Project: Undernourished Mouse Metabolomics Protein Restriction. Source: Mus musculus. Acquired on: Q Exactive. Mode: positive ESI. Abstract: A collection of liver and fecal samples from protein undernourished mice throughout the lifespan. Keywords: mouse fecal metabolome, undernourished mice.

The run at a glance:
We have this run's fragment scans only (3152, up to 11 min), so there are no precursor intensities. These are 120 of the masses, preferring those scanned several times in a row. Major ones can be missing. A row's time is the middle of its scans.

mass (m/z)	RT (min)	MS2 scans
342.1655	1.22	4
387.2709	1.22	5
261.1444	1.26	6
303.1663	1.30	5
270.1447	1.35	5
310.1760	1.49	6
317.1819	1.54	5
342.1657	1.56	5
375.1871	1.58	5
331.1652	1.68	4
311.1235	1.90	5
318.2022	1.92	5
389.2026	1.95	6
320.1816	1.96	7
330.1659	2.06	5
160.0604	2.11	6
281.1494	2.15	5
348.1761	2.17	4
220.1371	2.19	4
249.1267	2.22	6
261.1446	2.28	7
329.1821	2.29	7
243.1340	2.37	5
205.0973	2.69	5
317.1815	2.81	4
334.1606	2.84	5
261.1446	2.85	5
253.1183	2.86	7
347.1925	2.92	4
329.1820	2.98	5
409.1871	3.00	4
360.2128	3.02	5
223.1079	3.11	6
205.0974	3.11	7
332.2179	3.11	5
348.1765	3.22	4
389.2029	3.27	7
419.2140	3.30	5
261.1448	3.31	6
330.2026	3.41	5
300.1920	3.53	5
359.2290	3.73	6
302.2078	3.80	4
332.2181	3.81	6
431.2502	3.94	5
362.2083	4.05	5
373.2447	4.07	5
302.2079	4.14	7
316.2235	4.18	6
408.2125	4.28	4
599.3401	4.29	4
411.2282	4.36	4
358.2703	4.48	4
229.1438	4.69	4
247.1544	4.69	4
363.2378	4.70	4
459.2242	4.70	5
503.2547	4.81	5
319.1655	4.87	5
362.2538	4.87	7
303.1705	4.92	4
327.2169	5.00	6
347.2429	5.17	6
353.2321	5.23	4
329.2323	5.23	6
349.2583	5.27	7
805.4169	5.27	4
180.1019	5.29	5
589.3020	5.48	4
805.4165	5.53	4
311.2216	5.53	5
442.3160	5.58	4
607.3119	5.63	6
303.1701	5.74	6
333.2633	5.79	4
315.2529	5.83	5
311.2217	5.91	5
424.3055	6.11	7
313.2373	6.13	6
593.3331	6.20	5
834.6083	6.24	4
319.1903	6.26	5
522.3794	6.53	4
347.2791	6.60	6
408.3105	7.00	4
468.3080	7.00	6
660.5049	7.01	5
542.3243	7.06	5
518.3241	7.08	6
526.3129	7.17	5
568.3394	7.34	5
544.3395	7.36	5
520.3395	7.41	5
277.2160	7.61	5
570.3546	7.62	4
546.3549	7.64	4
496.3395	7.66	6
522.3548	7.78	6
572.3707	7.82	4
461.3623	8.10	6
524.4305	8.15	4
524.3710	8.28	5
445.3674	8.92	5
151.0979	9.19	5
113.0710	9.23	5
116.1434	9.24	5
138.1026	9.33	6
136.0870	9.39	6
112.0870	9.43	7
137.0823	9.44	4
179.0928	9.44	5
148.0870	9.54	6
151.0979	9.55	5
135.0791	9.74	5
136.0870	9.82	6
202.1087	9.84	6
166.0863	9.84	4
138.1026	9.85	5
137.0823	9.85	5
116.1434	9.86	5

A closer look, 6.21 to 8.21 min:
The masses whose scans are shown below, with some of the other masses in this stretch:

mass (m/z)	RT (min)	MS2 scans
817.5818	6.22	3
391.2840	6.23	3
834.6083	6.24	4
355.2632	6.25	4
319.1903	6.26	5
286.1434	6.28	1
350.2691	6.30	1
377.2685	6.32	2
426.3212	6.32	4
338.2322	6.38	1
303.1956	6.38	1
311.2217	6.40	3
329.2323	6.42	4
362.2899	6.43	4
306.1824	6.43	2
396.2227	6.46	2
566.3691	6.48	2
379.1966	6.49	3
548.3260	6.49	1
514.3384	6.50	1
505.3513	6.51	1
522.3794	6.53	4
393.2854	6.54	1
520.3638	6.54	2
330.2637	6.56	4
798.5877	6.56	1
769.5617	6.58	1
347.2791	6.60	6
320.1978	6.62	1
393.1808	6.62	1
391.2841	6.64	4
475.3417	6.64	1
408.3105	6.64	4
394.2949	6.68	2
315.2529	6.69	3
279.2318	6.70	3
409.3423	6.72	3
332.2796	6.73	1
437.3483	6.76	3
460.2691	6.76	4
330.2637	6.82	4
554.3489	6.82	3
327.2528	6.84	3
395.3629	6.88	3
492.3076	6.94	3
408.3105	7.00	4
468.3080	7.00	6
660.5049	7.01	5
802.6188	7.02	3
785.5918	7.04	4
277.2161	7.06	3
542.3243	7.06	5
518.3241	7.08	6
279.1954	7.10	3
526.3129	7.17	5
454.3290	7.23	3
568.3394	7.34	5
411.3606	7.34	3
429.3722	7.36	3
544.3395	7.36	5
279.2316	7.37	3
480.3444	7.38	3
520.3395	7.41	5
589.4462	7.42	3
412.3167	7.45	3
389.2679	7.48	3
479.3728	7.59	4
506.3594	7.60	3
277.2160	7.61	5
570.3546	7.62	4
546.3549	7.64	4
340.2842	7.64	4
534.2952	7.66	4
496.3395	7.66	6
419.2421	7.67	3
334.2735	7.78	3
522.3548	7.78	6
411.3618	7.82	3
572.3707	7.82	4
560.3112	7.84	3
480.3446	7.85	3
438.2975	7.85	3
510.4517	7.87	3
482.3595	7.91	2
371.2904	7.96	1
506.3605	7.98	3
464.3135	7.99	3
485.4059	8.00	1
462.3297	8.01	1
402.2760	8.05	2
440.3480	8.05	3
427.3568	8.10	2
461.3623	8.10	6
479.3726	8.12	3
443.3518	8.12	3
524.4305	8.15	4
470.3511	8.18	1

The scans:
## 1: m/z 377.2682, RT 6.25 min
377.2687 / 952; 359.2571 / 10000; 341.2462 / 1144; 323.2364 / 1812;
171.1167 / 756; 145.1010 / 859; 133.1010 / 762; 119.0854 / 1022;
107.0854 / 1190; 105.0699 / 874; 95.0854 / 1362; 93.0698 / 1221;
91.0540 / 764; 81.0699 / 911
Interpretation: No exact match. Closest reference: Deoxycholic acid, CC(CCC(=O)O)C1CCC2C3CCC4CC(O)CCC4(C)C3CC(O)C12C ([M+H-H2O]+ 375.2894), shifted by +1.9793 (+O -CH2). 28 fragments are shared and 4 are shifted. Ion formula C23H37O4+. Treat the relationship as a lead only.
Peak formulas, by exact mass: 81.0699 C6H9+; 91.0540 C7H7+; 93.0698 C7H9+; 95.0854 C7H11+; 105.0699 C8H9+; 107.0854 C8H11+; 119.0854 C9H11+; 133.1010 C10H13+; 145.1010 C11H13+; 171.1167 C13H15+; 323.2364 C23H31O+ loss of 3 H2O; 341.2462 C23H33O2+ loss of 2 H2O; 359.2571 C23H35O3+ loss of H2O; 377.2687 precursor

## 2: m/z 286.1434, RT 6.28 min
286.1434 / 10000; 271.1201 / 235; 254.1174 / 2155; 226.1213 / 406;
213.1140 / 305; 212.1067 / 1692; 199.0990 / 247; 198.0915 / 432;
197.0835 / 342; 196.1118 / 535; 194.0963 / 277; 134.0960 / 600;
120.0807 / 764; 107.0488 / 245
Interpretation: Ion formula C17H20NO3+; adduct and structure open. (p = 0.98).
Peak formulas, by exact mass: 107.0488 C7H7O+; 120.0807 C8H10N+; 134.0960 C9H12N+; 194.0963 C14H12N+ loss of C3H8O3; 196.1118 C14H14N+ loss of C3H6O3; 197.0835 C13H11NO+•; 198.0915 C13H12NO+ loss of C4H8O2; 199.0990 C13H13NO+•; 212.1067 C14H14NO+ loss of C3H6O2; 213.1140 C14H15NO+•; 254.1174 C16H16NO2+ loss of CH4O; 271.1201 C16H17NO3+•; 286.1434 precursor

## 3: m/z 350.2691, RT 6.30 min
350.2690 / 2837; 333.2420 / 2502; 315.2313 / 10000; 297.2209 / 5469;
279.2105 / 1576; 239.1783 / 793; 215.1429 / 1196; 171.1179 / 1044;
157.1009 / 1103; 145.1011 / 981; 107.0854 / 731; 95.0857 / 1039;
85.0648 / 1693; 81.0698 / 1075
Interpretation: Ion formula C21H36NO3+; adduct and structure open. (p = 0.99). Likely class: Steroids and steroid derivatives.
Peak formulas, by exact mass: 81.0698 C6H9+; 85.0648 C5H9O+; 95.0857 C7H11+; 107.0854 C8H11+; 145.1011 C11H13+; 157.1009 C12H13+; 239.1783 C18H23+; 279.2105 C21H27+; 297.2209 C21H29O+ loss of 2 H2O + NH3; 315.2313 C21H31O2+ loss of H2O + NH3; 333.2420 C21H33O3+ loss of NH3; 350.2690 precursor

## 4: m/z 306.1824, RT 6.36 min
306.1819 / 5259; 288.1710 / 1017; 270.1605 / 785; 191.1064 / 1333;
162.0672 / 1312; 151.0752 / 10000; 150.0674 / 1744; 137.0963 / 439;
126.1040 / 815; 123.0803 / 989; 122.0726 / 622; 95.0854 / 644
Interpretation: Mass differences fit H2O to 288.1710. Fragments with one fitting formula: 123.0803 C8H11O+, 95.0854 C7H11+. Tentative formulas, best first: C16H24N3O3+, score 0.31; C14H29NO4P+, score 0.10. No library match.

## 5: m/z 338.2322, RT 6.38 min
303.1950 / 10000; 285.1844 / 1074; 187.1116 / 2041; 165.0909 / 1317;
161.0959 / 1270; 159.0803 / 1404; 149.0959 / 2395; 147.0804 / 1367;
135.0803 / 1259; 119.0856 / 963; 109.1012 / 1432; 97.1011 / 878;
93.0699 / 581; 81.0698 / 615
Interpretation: Ion formula C19H32NO4+; adduct and structure open. (p = 0.99).
Peak formulas, by exact mass: 81.0698 C6H9+; 93.0699 C7H9+; 97.1011 C7H13+; 109.1012 C8H13+; 119.0856 C9H11+; 135.0803 C9H11O+; 147.0804 C10H11O+; 149.0959 C10H13O+; 159.0803 C11H11O+; 161.0959 C11H13O+; 165.0909 C10H13O2+; 285.1844 C19H25O2+ loss of 2 H2O + NH3; 303.1950 C19H27O3+ loss of H2O + NH3

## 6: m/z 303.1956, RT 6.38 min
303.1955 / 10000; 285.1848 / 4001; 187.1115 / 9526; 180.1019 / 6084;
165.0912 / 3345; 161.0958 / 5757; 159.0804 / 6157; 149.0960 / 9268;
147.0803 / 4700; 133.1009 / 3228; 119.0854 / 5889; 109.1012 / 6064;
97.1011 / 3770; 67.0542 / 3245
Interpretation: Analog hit: FA 18:4;O | [M+H-H2O]+ | delta +27.9949 | +CO. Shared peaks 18, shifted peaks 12. That gives C19H27O3+. Treat the relationship as a lead only.
Peak formulas, by exact mass: 67.0542 C5H7+; 97.1011 C7H13+; 109.1012 C8H13+; 119.0854 C9H11+; 133.1009 C10H13+; 147.0803 C10H11O+; 149.0960 C10H13O+; 159.0804 C11H11O+; 161.0958 C11H13O+; 165.0912 C10H13O2+; 187.1115 C13H15O+; 285.1848 C19H25O2+ loss of H2O; 303.1955 precursor

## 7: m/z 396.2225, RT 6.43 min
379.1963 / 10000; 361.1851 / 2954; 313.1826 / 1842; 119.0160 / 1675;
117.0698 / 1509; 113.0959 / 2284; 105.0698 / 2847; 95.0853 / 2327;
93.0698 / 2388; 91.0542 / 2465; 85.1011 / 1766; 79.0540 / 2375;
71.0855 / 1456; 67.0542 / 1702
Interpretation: Mass differences fit NH3 to 379.1963, H2O + NH3 to 361.1851. Tentative formulas, best first: C17H34NO9+, score 0.89. The first would be C17H30O9 as [M+NH4]+. Under C17H34NO9+: assigned ions: 379.1963 C17H31O9+, 361.1851 C17H29O8+, 117.0698 C9H9+, 113.0959 C7H13O+, 105.0698 C8H9+, 95.0853 C7H11+, 93.0698 C7H9+, 91.0542 C7H7+, 85.1011 C6H13+, 79.0540 C6H7+, 71.0855 C5H11+, 67.0542 C5H7+. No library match.

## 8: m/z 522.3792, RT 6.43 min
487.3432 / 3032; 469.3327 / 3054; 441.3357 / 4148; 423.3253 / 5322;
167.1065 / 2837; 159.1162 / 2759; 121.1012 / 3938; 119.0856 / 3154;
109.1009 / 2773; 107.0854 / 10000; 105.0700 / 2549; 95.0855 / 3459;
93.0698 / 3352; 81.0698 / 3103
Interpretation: Ion formula C30H52NO6+; adduct and structure open. (p = 1.00). Likely class: Prenol lipids.
Peak formulas, by exact mass: 81.0698 C6H9+; 93.0698 C7H9+; 95.0855 C7H11+; 105.0700 C8H9+; 107.0854 C8H11+; 109.1009 C8H13+; 119.0856 C9H11+; 121.1012 C9H13+; 159.1162 C12H15+; 167.1065 C10H15O2+; 423.3253 C29H43O2+; 441.3357 C29H45O3+; 469.3327 C30H45O4+ loss of 2 H2O + NH3; 487.3432 C30H47O5+ loss of H2O + NH3

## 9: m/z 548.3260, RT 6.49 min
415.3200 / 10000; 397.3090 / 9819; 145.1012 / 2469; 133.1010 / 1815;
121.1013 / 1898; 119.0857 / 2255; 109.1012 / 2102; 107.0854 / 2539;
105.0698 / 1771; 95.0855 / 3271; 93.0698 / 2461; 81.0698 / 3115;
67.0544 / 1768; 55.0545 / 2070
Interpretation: Likely formula C27H46O8S ([M+NH4]+, ion C27H50NO8S+). (p = 0.97). Likely class: Steroids and steroid derivatives.
Peak formulas, by exact mass: 55.0545 C4H7+; 67.0544 C5H7+; 81.0698 C6H9+; 93.0698 C7H9+; 95.0855 C7H11+; 105.0698 C8H9+; 107.0854 C8H11+; 109.1012 C8H13+; 119.0857 C9H11+; 121.1013 C9H13+; 133.1010 C10H13+; 145.1012 C11H13+

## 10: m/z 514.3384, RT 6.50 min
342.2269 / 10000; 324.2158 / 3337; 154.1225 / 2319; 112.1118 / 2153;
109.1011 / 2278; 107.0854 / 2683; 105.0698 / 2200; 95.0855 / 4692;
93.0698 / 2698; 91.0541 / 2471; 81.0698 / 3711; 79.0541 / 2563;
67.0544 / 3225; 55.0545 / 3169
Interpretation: Fragments with one fitting formula: 154.1225 C9H16NO+, 112.1118 C7H14N+, 109.1011 C8H13+, 107.0854 C8H11+, 105.0698 C8H9+, 95.0855 C7H11+, 93.0698 C7H9+, 91.0541 C7H7+, 81.0698 C6H9+, 79.0541 C6H7+, 67.0544 C5H7+, 55.0545 C4H7+. Often a marker: 91.0541 (benzyl or tropylium); isomers are possible. Tentative formulas, best first: C27H48NO8+, score 0.48. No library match.

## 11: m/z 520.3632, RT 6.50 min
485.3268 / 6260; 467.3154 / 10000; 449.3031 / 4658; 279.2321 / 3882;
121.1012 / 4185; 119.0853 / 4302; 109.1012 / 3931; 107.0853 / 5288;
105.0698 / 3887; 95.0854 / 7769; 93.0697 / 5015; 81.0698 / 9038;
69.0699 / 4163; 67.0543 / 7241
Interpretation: Ion formula C30H50NO6+; adduct and structure open. (p = 1.00).
Peak formulas, by exact mass: 67.0543 C5H7+; 69.0699 C5H9+; 81.0698 C6H9+; 93.0697 C7H9+; 95.0854 C7H11+; 105.0698 C8H9+; 107.0853 C8H11+; 109.1012 C8H13+; 119.0853 C9H11+; 121.1012 C9H13+; 279.2321 C18H31O2+; 449.3031 C30H41O3+; 467.3154 C30H43O4+ loss of 2 H2O + NH3; 485.3268 C30H45O5+ loss of H2O + NH3

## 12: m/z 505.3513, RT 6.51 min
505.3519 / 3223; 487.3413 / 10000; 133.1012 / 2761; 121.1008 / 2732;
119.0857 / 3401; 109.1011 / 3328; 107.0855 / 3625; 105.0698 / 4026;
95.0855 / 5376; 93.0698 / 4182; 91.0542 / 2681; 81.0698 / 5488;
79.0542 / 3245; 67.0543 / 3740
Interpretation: Ion formula C30H49O6+; adduct and structure open. (p = 1.00).
Peak formulas, by exact mass: 67.0543 C5H7+; 79.0542 C6H7+; 81.0698 C6H9+; 91.0542 C7H7+; 93.0698 C7H9+; 95.0855 C7H11+; 105.0698 C8H9+; 107.0855 C8H11+; 109.1011 C8H13+; 119.0857 C9H11+; 121.1008 C9H13+; 133.1012 C10H13+; 487.3413 C30H47O5+ loss of H2O; 505.3519 precursor

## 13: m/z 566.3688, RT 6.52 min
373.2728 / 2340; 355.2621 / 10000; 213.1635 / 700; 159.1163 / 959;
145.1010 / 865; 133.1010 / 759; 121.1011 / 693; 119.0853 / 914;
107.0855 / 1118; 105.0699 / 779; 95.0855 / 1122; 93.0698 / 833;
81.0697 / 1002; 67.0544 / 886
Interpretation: Likely formula C31H48O8 ([M+NH4]+, ion C31H52NO8+). (p = 0.77). Likely class: Steroids and steroid derivatives.
Peak formulas, by exact mass: 67.0544 C5H7+; 81.0697 C6H9+; 93.0698 C7H9+; 95.0855 C7H11+; 105.0699 C8H9+; 107.0855 C8H11+; 119.0853 C9H11+; 121.1011 C9H13+; 133.1010 C10H13+; 145.1010 C11H13+; 159.1163 C12H15+; 213.1635 C16H21+; 355.2621 C24H35O2+; 373.2728 C24H37O3+

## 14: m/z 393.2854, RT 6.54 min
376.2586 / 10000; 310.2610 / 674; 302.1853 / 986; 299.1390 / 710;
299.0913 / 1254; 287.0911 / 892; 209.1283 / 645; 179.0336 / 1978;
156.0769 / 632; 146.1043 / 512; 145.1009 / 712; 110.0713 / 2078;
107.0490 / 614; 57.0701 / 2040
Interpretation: [M+NH4]+ of C21H33N3O3; best candidate, uncertain: CC(C)(C)C(=O)Nc1cc(NC(=O)C(C)(C)C)cc(NC(=O)C(C)(C)C)c1. (p = 0.56). Likely class: Benzene and substituted derivatives. A better scan would help confirm this.
Peak formulas, by exact mass: 57.0701 C4H9+; 107.0490 C7H7O+; 110.0713 C5H8N3+; 145.1009 C11H13+; 156.0769 C6H10N3O2+; 209.1283 C11H17N2O2+; 376.2586 C21H34N3O3+ loss of NH3
Candidates for C21H33N3O3 [M+NH4]+, with the chance of each: CC(C)(C)C(=O)Nc1cc(NC(=O)C(C)(C)C)cc(NC(=O)C(C)(C)C)c1, p=56%; not listed, p=44%

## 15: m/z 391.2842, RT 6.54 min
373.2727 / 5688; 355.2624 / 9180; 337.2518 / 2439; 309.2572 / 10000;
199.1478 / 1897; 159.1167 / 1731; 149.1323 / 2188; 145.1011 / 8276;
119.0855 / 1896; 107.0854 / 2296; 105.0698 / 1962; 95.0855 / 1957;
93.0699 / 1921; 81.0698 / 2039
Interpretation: Neutral formula C24H38O4 ([M+H]+); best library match 12-Ketolithocholic acid, SMILES CC(CCC(=O)O)C1CCC2C3CCC4CC(O)CCC4(C)C3CC(=O)C12C. Stereochemistry is not determined. Class: Steroids and steroid derivatives.
Peak formulas, by exact mass: 81.0698 C6H9+; 93.0699 C7H9+; 95.0855 C7H11+; 105.0698 C8H9+; 107.0854 C8H11+; 119.0855 C9H11+; 145.1011 C11H13+; 149.1323 C11H17+; 159.1167 C12H15+; 199.1478 C15H19+; 309.2572 C23H33+; 337.2518 C24H33O+ loss of 3 H2O; 355.2624 C24H35O2+ loss of 2 H2O; 373.2727 C24H37O3+ loss of H2O

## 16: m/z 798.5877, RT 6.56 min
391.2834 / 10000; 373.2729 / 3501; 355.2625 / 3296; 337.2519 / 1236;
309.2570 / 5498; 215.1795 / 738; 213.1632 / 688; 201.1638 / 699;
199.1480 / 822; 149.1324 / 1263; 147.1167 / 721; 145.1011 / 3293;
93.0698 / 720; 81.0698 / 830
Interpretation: Elutes with scan 15, and the two masses fit one molecule, C24H38O4, as [M+H]+ there and [2M+NH4]+ here. Likely 12-Ketolithocholic acid, CC(CCC(=O)O)C1CCC2C3CCC4CC(O)CCC4(C)C3CC(=O)C12C or a close isomer (C24H38O4, [2M+NH4]+). (p = 0.78). Likely class: Steroids and steroid derivatives. This ion alone may not settle the call.
Peak formulas, by exact mass: 81.0698 C6H9+; 93.0698 C7H9+; 145.1011 C11H13+; 147.1167 C11H15+; 149.1324 C11H17+; 199.1480 C15H19+; 201.1638 C15H21+; 213.1632 C16H21+; 215.1795 C16H23+; 309.2570 C23H33+; 337.2519 C24H33O+; 355.2625 C24H35O2+; 373.2729 C24H37O3+; 391.2834 C24H39O4+

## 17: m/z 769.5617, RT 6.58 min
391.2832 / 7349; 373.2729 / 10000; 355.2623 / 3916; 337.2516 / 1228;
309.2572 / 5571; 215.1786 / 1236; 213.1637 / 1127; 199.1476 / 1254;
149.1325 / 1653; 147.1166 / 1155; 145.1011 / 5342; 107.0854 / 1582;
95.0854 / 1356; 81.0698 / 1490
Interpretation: Fragments with one fitting formula: 149.1325 C11H17+, 147.1166 C11H15+, 145.1011 C11H13+, 107.0854 C8H11+, 95.0854 C7H11+, 81.0698 C6H9+. No formula scored well. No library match.

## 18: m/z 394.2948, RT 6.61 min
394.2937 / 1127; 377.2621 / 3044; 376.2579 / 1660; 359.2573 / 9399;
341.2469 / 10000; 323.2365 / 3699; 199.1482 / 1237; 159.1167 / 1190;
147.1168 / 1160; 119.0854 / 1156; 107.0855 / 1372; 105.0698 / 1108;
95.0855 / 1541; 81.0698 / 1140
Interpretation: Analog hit: 12-Ketolithocholic acid | CC(CCC(=O)O)C1CCC2C3CCC4CC(O)CCC4(C)C3CC(=O)C12C | [M+NH4]+ | delta -14.0157 | -CH2. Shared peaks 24, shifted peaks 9. So [M+NH4]+ of C23H36O4. Treat the relationship as a lead only.
Peak formulas, by exact mass: 81.0698 C6H9+; 95.0855 C7H11+; 105.0698 C8H9+; 107.0855 C8H11+; 119.0854 C9H11+; 147.1168 C11H15+; 159.1167 C12H15+; 199.1482 C15H19+; 323.2365 C23H31O+; 341.2469 C23H33O2+ loss of 2 H2O + NH3; 359.2573 C23H35O3+ loss of H2O + NH3; 394.2937 precursor

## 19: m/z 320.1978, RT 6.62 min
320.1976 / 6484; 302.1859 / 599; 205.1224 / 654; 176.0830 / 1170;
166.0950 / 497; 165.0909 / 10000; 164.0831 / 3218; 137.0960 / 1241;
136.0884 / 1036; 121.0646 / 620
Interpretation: Tentative formulas, best first: C15H31NO4P+, score 0.83; C17H26N3O3+, score 0.11. The first would be C15H30NO4P as [M+H]+. Under C15H31NO4P+: assigned product ions: 137.0960 C9H13O+, 121.0646 C8H9O+. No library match.

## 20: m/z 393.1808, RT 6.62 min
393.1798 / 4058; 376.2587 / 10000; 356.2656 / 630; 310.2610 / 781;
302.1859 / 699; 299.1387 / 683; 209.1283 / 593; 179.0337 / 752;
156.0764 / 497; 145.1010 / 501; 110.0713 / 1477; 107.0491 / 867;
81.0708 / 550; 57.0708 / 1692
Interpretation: Tentative composition C23H25N2O4+. A better scan would help confirm this. Some main peaks are unassigned, so the spectrum may be mixed.

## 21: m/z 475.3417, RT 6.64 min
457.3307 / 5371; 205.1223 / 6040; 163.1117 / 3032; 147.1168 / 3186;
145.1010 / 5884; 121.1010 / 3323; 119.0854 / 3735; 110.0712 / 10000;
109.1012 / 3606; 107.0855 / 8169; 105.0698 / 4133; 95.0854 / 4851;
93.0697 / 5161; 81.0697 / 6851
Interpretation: Ion formula C29H47O5+; adduct and structure open. (p = 0.91).
Peak formulas, by exact mass: 81.0697 C6H9+; 93.0697 C7H9+; 95.0854 C7H11+; 105.0698 C8H9+; 107.0855 C8H11+; 109.1012 C8H13+; 119.0854 C9H11+; 121.1010 C9H13+; 145.1010 C11H13+; 147.1168 C11H15+; 163.1117 C11H15O+; 205.1223 C13H17O2+; 457.3307 C29H45O4+ loss of H2O

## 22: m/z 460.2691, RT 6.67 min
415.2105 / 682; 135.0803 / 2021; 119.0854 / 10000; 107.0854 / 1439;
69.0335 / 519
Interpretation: Tentative composition C26H38NO6+. A better scan would help confirm this. (p = 0.71).
Peak formulas, by exact mass: 69.0335 C4H5O+; 107.0854 C8H11+; 119.0854 C9H11+; 135.0803 C9H11O+; 415.2105 C24H31O6+ loss of C2H7N

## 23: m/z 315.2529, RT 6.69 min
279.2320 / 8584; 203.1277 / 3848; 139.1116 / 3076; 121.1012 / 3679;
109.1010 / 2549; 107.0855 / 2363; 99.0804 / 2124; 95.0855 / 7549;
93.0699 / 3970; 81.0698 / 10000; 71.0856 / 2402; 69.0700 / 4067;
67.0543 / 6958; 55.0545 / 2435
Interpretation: Likely formula C18H34O4 ([M+H]+, ion C18H35O4+). (p = 0.92). Likely class: Fatty Acyls.
Peak formulas, by exact mass: 55.0545 C4H7+; 67.0543 C5H7+; 69.0700 C5H9+; 71.0856 C5H11+; 81.0698 C6H9+; 93.0699 C7H9+; 95.0855 C7H11+; 99.0804 C6H11O+; 107.0855 C8H11+; 109.1010 C8H13+; 121.1012 C9H13+; 139.1116 C9H15O+; 203.1277 C10H19O4+; 279.2320 C18H31O2+ loss of 2 H2O

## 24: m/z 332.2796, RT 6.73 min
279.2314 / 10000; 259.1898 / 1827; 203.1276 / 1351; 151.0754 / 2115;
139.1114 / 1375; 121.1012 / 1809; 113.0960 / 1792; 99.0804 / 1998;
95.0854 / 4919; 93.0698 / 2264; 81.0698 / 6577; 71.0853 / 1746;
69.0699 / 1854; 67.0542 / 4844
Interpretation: Appears at about the same time as scan 23, and the two masses fit one molecule, C18H34O4, as [M+H]+ there and [M+NH4]+ here. That would make the ion C18H38NO4+.
Peak formulas, by exact mass: 67.0542 C5H7+; 69.0699 C5H9+; 71.0853 C5H11+; 81.0698 C6H9+; 93.0698 C7H9+; 95.0854 C7H11+; 99.0804 C6H11O+; 113.0960 C7H13O+; 121.1012 C9H13+; 139.1114 C9H15O+; 151.0754 C9H11O2+; 203.1276 C10H19O4+; 259.1898 C14H27O4+ loss of C4H11N; 279.2314 C18H31O2+ loss of 2 H2O + NH3

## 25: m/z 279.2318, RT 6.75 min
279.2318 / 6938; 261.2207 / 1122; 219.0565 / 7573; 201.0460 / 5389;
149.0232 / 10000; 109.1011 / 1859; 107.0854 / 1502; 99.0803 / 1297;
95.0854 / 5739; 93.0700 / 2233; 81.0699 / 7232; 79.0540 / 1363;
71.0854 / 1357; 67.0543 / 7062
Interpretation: Comes out with scan 23, and the two masses fit one molecule, C18H34O4, as [M+H]+ there and [M+H-2H2O]+ here. So this ion is probably C18H31O2+.
Peak formulas, by exact mass: 67.0543 C5H7+; 71.0854 C5H11+; 79.0540 C6H7+; 81.0699 C6H9+; 93.0700 C7H9+; 95.0854 C7H11+; 99.0803 C6H11O+; 107.0854 C8H11+; 109.1011 C8H13+; 261.2207 C18H29O+ loss of H2O; 279.2318 precursor

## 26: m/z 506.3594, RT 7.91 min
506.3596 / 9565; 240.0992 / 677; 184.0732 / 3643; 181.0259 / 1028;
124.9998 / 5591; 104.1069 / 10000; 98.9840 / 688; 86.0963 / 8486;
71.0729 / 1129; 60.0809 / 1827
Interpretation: Likely formula C26H52NO6P ([M+H]+, ion C26H53NO6P+). (p = 0.94). Likely class: Glycerophospholipids.
Peak formulas, by exact mass: 60.0809 C3H10N+; 86.0963 C5H12N+; 98.9840 H4O4P+; 104.1069 C5H14NO+; 124.9998 C2H6O4P+; 181.0259 C5H10O5P+; 184.0732 C5H15NO4P+; 240.0992 C8H19NO5P+; 506.3596 precursor

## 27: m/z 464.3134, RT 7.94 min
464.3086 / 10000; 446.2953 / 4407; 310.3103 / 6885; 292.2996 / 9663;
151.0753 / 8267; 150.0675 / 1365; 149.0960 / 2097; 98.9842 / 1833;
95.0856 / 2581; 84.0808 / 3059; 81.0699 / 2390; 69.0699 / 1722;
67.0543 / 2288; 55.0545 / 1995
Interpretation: [M+H]+ of C23H46NO6P. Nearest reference: LPE O-18:2; the fit is partial.
Peak formulas, by exact mass: 81.0699 C6H9+; 84.0808 C5H10N+; 95.0856 C7H11+; 98.9842 H4O4P+; 292.2996 C20H38N+; 310.3103 C20H40NO+; 464.3086 precursor

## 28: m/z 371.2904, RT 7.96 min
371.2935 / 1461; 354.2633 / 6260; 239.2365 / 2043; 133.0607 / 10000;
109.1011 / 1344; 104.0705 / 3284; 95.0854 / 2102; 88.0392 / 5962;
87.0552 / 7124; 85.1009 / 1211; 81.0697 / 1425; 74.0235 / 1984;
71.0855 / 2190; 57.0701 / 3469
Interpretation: Level 3: C20H38N2O4 | [M+H]+ | CCCCCCCCCCCCCCCC(=O)NC(CC(N)=O)C(=O)O or isomer Chain, branch and double-bond positions are not determined.
Peak formulas, by exact mass: 57.0701 C4H9+; 71.0855 C5H11+; 74.0235 C2H4NO2+; 81.0697 C6H9+; 85.1009 C6H13+; 87.0552 C3H7N2O+; 88.0392 C3H6NO2+; 95.0854 C7H11+; 109.1011 C8H13+; 133.0607 C4H9N2O3+; 371.2935 precursor

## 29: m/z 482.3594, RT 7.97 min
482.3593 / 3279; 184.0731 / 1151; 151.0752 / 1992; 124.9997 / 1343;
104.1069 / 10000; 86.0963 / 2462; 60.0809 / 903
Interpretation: C24H52NO6P, seen as [M+H]+: LPC O-16:0.
Peak formulas, by exact mass: 60.0809 C3H10N+; 86.0963 C5H12N+; 104.1069 C5H14NO+; 124.9997 C2H6O4P+; 184.0731 C5H15NO4P+; 482.3593 precursor

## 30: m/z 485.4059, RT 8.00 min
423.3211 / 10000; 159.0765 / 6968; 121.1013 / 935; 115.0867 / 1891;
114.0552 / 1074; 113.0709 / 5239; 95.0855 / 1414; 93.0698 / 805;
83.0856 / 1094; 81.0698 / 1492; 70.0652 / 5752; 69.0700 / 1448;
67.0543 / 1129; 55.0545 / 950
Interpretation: Likely formula C26H49N3O4 ([M+NH4]+, ion C26H53N4O4+). (p = 0.86). Likely class: Carboxylic acids and derivatives.
Peak formulas, by exact mass: 55.0545 C4H7+; 67.0543 C5H7+; 69.0700 C5H9+; 70.0652 C4H8N+; 81.0698 C6H9+; 83.0856 C6H11+; 93.0698 C7H9+; 95.0855 C7H11+; 113.0709 C5H9N2O+; 114.0552 C5H8NO2+; 115.0867 C5H11N2O+; 121.1013 C9H13+; 159.0765 C6H11N2O3+

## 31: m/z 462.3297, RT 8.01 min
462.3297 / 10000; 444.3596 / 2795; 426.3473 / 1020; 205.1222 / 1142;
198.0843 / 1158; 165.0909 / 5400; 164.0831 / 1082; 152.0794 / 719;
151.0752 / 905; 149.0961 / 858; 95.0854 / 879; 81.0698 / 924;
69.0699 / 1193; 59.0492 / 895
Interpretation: Likely formula C24H45N3O4 ([M+Na]+, ion C24H45N3NaO4+). (p = 0.88). Likely class: Carboxylic acids and derivatives. This ion alone may not settle the call.
Peak formulas, by exact mass: 59.0492 C3H7O+; 69.0699 C5H9+; 81.0698 C6H9+; 95.0854 C7H11+; 149.0961 C10H13O+; 151.0752 C9H11O2+; 152.0794 C5H11N3NaO+; 164.0831 C10H12O2+•; 165.0909 C10H13O2+; 198.0843 C6H13N3NaO3+; 205.1222 C13H17O2+; 462.3297 precursor

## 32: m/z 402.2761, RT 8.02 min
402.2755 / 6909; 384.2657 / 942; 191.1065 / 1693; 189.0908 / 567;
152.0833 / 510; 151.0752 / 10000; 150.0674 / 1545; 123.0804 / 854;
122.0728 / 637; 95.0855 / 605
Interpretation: Tentative formulas, best first: C23H36N3O3+, score 0.70. The first would be C23H35N3O3 as [M+H]+. Under C23H36N3O3+: fragment formulas: 384.2657 C23H34N3O2+, 191.1065 C12H15O2+, 189.0908 C12H13O2+, 151.0752 C9H11O2+, 123.0804 C8H11O+, 95.0855 C7H11+. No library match.

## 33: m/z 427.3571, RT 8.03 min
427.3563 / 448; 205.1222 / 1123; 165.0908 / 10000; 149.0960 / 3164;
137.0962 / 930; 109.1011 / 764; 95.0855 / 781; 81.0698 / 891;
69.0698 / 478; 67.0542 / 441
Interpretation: Ion formula C29H47O2+; adduct and structure open. (p = 1.00). Likely class: Prenol lipids.
Peak formulas, by exact mass: 67.0542 C5H7+; 69.0698 C5H9+; 81.0698 C6H9+; 95.0855 C7H11+; 109.1011 C8H13+; 137.0962 C9H13O+; 149.0960 C10H13O+; 165.0908 C10H13O2+; 205.1222 C13H17O2+; 427.3563 precursor

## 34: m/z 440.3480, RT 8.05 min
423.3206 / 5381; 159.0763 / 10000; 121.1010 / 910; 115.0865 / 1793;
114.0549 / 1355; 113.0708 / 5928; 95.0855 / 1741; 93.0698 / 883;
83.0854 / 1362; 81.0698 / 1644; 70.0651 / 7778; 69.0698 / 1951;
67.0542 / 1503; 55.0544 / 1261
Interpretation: Appears at about the same time as scan 31, and together they fit one molecule, C24H45N3O4, as [M+Na]+ there and [M+H]+ here. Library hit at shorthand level: FA 18:1 amide of citrulline | C24H45N3O4 | [M+H]+. Compound class: N-acyl amide.
Peak formulas, by exact mass: 55.0544 C4H7+; 67.0542 C5H7+; 69.0698 C5H9+; 70.0651 C4H8N+; 81.0698 C6H9+; 83.0854 C6H11+; 93.0698 C7H9+; 95.0855 C7H11+; 113.0708 C5H9N2O+; 114.0549 C5H8NO2+; 115.0865 C5H11N2O+; 121.1010 C9H13+; 159.0763 C6H11N2O3+

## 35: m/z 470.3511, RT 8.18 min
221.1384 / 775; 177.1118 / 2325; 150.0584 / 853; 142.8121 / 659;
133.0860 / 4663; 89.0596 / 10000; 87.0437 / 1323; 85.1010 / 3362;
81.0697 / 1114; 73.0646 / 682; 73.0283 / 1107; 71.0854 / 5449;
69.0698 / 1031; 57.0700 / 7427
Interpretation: Fragments with one fitting formula: 133.0860 C6H13O3+, 89.0596 C4H9O2+, 87.0437 C4H7O2+, 85.1010 C6H13+, 81.0697 C6H9+, 73.0646 C4H9O+, 73.0283 C3H5O2+, 71.0854 C5H11+, 69.0698 C5H9+, 57.0700 C4H9+. Often a marker: 133.0860 (polyethylene glycol unit), 89.0596 (polyethylene glycol unit); isomers are possible. No formula scored well. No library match.

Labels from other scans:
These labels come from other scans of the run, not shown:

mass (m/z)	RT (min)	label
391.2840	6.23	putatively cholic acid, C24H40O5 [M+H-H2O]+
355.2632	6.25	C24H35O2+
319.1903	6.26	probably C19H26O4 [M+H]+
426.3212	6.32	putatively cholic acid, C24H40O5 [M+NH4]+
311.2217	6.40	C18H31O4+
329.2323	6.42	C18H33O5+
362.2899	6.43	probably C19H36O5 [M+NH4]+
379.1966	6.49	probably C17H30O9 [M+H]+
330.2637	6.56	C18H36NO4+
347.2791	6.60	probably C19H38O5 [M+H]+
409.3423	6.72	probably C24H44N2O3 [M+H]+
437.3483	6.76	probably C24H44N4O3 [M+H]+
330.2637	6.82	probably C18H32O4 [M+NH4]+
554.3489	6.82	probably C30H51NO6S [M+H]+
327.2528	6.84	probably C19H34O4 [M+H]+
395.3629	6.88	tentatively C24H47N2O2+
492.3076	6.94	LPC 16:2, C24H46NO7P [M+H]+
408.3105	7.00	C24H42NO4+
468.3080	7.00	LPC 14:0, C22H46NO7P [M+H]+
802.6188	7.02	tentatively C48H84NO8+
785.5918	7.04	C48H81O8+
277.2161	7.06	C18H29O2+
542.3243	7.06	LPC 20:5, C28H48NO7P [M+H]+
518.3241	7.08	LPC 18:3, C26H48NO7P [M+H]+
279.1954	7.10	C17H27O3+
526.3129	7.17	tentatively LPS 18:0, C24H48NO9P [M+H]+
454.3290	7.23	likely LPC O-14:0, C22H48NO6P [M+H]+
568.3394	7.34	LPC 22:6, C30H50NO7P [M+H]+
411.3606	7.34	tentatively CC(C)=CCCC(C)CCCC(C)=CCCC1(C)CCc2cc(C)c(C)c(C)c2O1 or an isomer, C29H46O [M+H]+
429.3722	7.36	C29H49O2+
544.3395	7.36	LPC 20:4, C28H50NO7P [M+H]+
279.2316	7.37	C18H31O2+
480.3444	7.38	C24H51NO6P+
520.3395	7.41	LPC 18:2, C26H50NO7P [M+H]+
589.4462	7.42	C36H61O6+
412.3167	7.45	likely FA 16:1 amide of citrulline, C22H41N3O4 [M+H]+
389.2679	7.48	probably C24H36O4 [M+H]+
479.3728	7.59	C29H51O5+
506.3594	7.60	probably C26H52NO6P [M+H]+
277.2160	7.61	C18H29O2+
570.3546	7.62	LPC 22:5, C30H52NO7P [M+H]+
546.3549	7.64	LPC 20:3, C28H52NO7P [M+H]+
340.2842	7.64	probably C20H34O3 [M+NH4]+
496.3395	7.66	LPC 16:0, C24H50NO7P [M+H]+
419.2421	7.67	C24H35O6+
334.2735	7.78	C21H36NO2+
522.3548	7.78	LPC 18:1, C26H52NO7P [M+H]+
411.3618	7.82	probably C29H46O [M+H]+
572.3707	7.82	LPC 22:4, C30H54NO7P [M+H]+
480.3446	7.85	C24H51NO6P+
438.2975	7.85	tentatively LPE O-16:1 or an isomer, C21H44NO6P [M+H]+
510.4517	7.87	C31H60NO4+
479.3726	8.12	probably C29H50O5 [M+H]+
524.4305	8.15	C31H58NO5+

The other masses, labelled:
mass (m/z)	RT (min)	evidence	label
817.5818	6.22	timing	probably [2M+H]+ of the molecule that gives 391.2840 (putatively cholic acid)
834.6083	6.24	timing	probably [2M+NH4]+ of the molecule that gives 426.3212 (putatively cholic acid)
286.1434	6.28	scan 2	C17H20NO3+
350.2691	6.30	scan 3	C21H36NO3+
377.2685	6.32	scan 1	C23H37O4+
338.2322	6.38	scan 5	C19H32NO4+
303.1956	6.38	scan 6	C19H27O3+
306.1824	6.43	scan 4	unknown
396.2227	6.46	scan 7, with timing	probably [M+NH4]+ of the molecule that gives 379.1966 (C17H30O9)
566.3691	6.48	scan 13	probably C31H48O8 [M+NH4]+
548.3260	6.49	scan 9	probably C27H46O8S [M+NH4]+
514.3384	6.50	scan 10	unknown
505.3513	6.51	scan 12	C30H49O6+
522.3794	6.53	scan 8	C30H52NO6+
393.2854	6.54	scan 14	tentatively CC(C)(C)C(=O)Nc1cc(NC(=O)C(C)(C)C)cc(NC(=O)C(C)(C)C)c1, C21H33N3O3 [M+NH4]+, usually a lab contaminant
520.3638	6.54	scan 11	C30H50NO6+
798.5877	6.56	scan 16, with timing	probably [2M+NH4]+ of the molecule that gives 391.2841 (putatively 12-Ketolithocholic acid)
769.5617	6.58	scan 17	unknown
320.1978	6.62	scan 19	unknown
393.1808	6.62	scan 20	tentatively C23H25N2O4+ (the spectrum may be mixed)
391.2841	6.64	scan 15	putatively 12-Ketolithocholic acid, C24H38O4 [M+H]+
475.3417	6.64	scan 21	C29H47O5+
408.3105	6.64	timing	probably [M+NH4]+ of the molecule that gives 391.2841 (putatively 12-Ketolithocholic acid)
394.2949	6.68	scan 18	probably C23H36O4 [M+NH4]+
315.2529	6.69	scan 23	probably C18H34O4 [M+H]+
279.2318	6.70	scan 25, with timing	probably [M+H-2H2O]+ of the molecule that gives 315.2529 (C18H34O4)
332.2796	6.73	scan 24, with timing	probably [M+NH4]+ of the molecule that gives 315.2529 (C18H34O4)
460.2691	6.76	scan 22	tentatively C26H38NO6+
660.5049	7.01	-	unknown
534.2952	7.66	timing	probably [M+K]+ of the molecule that gives 496.3395 (LPC 16:0)
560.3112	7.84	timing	probably [M+K]+ of the molecule that gives 522.3548 (LPC 18:1)
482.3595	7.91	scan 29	putatively LPC O-16:0, C24H52NO6P [M+H]+
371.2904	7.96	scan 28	tentatively CCCCCCCCCCCCCCCC(=O)NC(CC(N)=O)C(=O)O or an isomer, C20H38N2O4 [M+H]+
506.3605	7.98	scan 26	probably C26H52NO6P [M+H]+
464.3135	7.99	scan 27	tentatively LPE O-18:2 or an isomer, C23H46NO6P [M+H]+
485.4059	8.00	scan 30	probably C26H49N3O4 [M+NH4]+
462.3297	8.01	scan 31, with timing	probably [M+Na]+ of the molecule that gives 440.3480 (putatively FA 18:1 amide of citrulline)
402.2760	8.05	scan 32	unknown
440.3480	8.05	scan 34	putatively FA 18:1 amide of citrulline, C24H45N3O4 [M+H]+
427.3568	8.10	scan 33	C29H47O2+
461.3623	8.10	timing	probably [M+H-H2O]+ of the molecule that gives 479.3726 (C29H50O5)
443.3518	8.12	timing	probably [M+H-2H2O]+ of the molecule that gives 479.3726 (C29H50O5)
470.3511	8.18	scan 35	unknown

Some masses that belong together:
- At 6.23 min, 2 masses probably come from one molecule, putatively cholic acid (C24H40O5): 391.2840 [M+H-H2O]+ and 817.5818 [2M+H]+.
- At 6.32 min, 2 masses probably come from one molecule, putatively cholic acid (C24H40O5): 426.3212 [M+NH4]+ and 834.6083 [2M+NH4]+.
- At 6.49 min, 2 masses probably come from one molecule, C17H30O9: 379.1966 [M+H]+ and 396.2227 [M+NH4]+.
- At 6.64 min, 3 masses probably come from one molecule, putatively 12-Ketolithocholic acid (C24H38O4): 391.2841 [M+H]+, 408.3105 [M+NH4]+ and 798.5877 [2M+NH4]+.
- At 6.69 min, 3 masses probably come from one molecule, C18H34O4: 315.2529 [M+H]+, 332.2796 [M+NH4]+ and 279.2318 [M+H-2H2O]+.
- At 7.66 min, 2 masses probably come from one molecule, LPC 16:0 (C24H50NO7P): 496.3395 [M+H]+ and 534.2952 [M+K]+.
- At 7.78 min, 2 masses probably come from one molecule, LPC 18:1 (C26H52NO7P): 522.3548 [M+H]+ and 560.3112 [M+K]+.
- At 8.05 min, 2 masses probably come from one molecule, putatively FA 18:1 amide of citrulline (C24H45N3O4): 440.3480 [M+H]+ and 462.3297 [M+Na]+.
- At 8.12 min, 3 masses probably come from one molecule, C29H50O5: 479.3726 [M+H]+, 461.3623 [M+H-H2O]+ and 443.3518 [M+H-2H2O]+.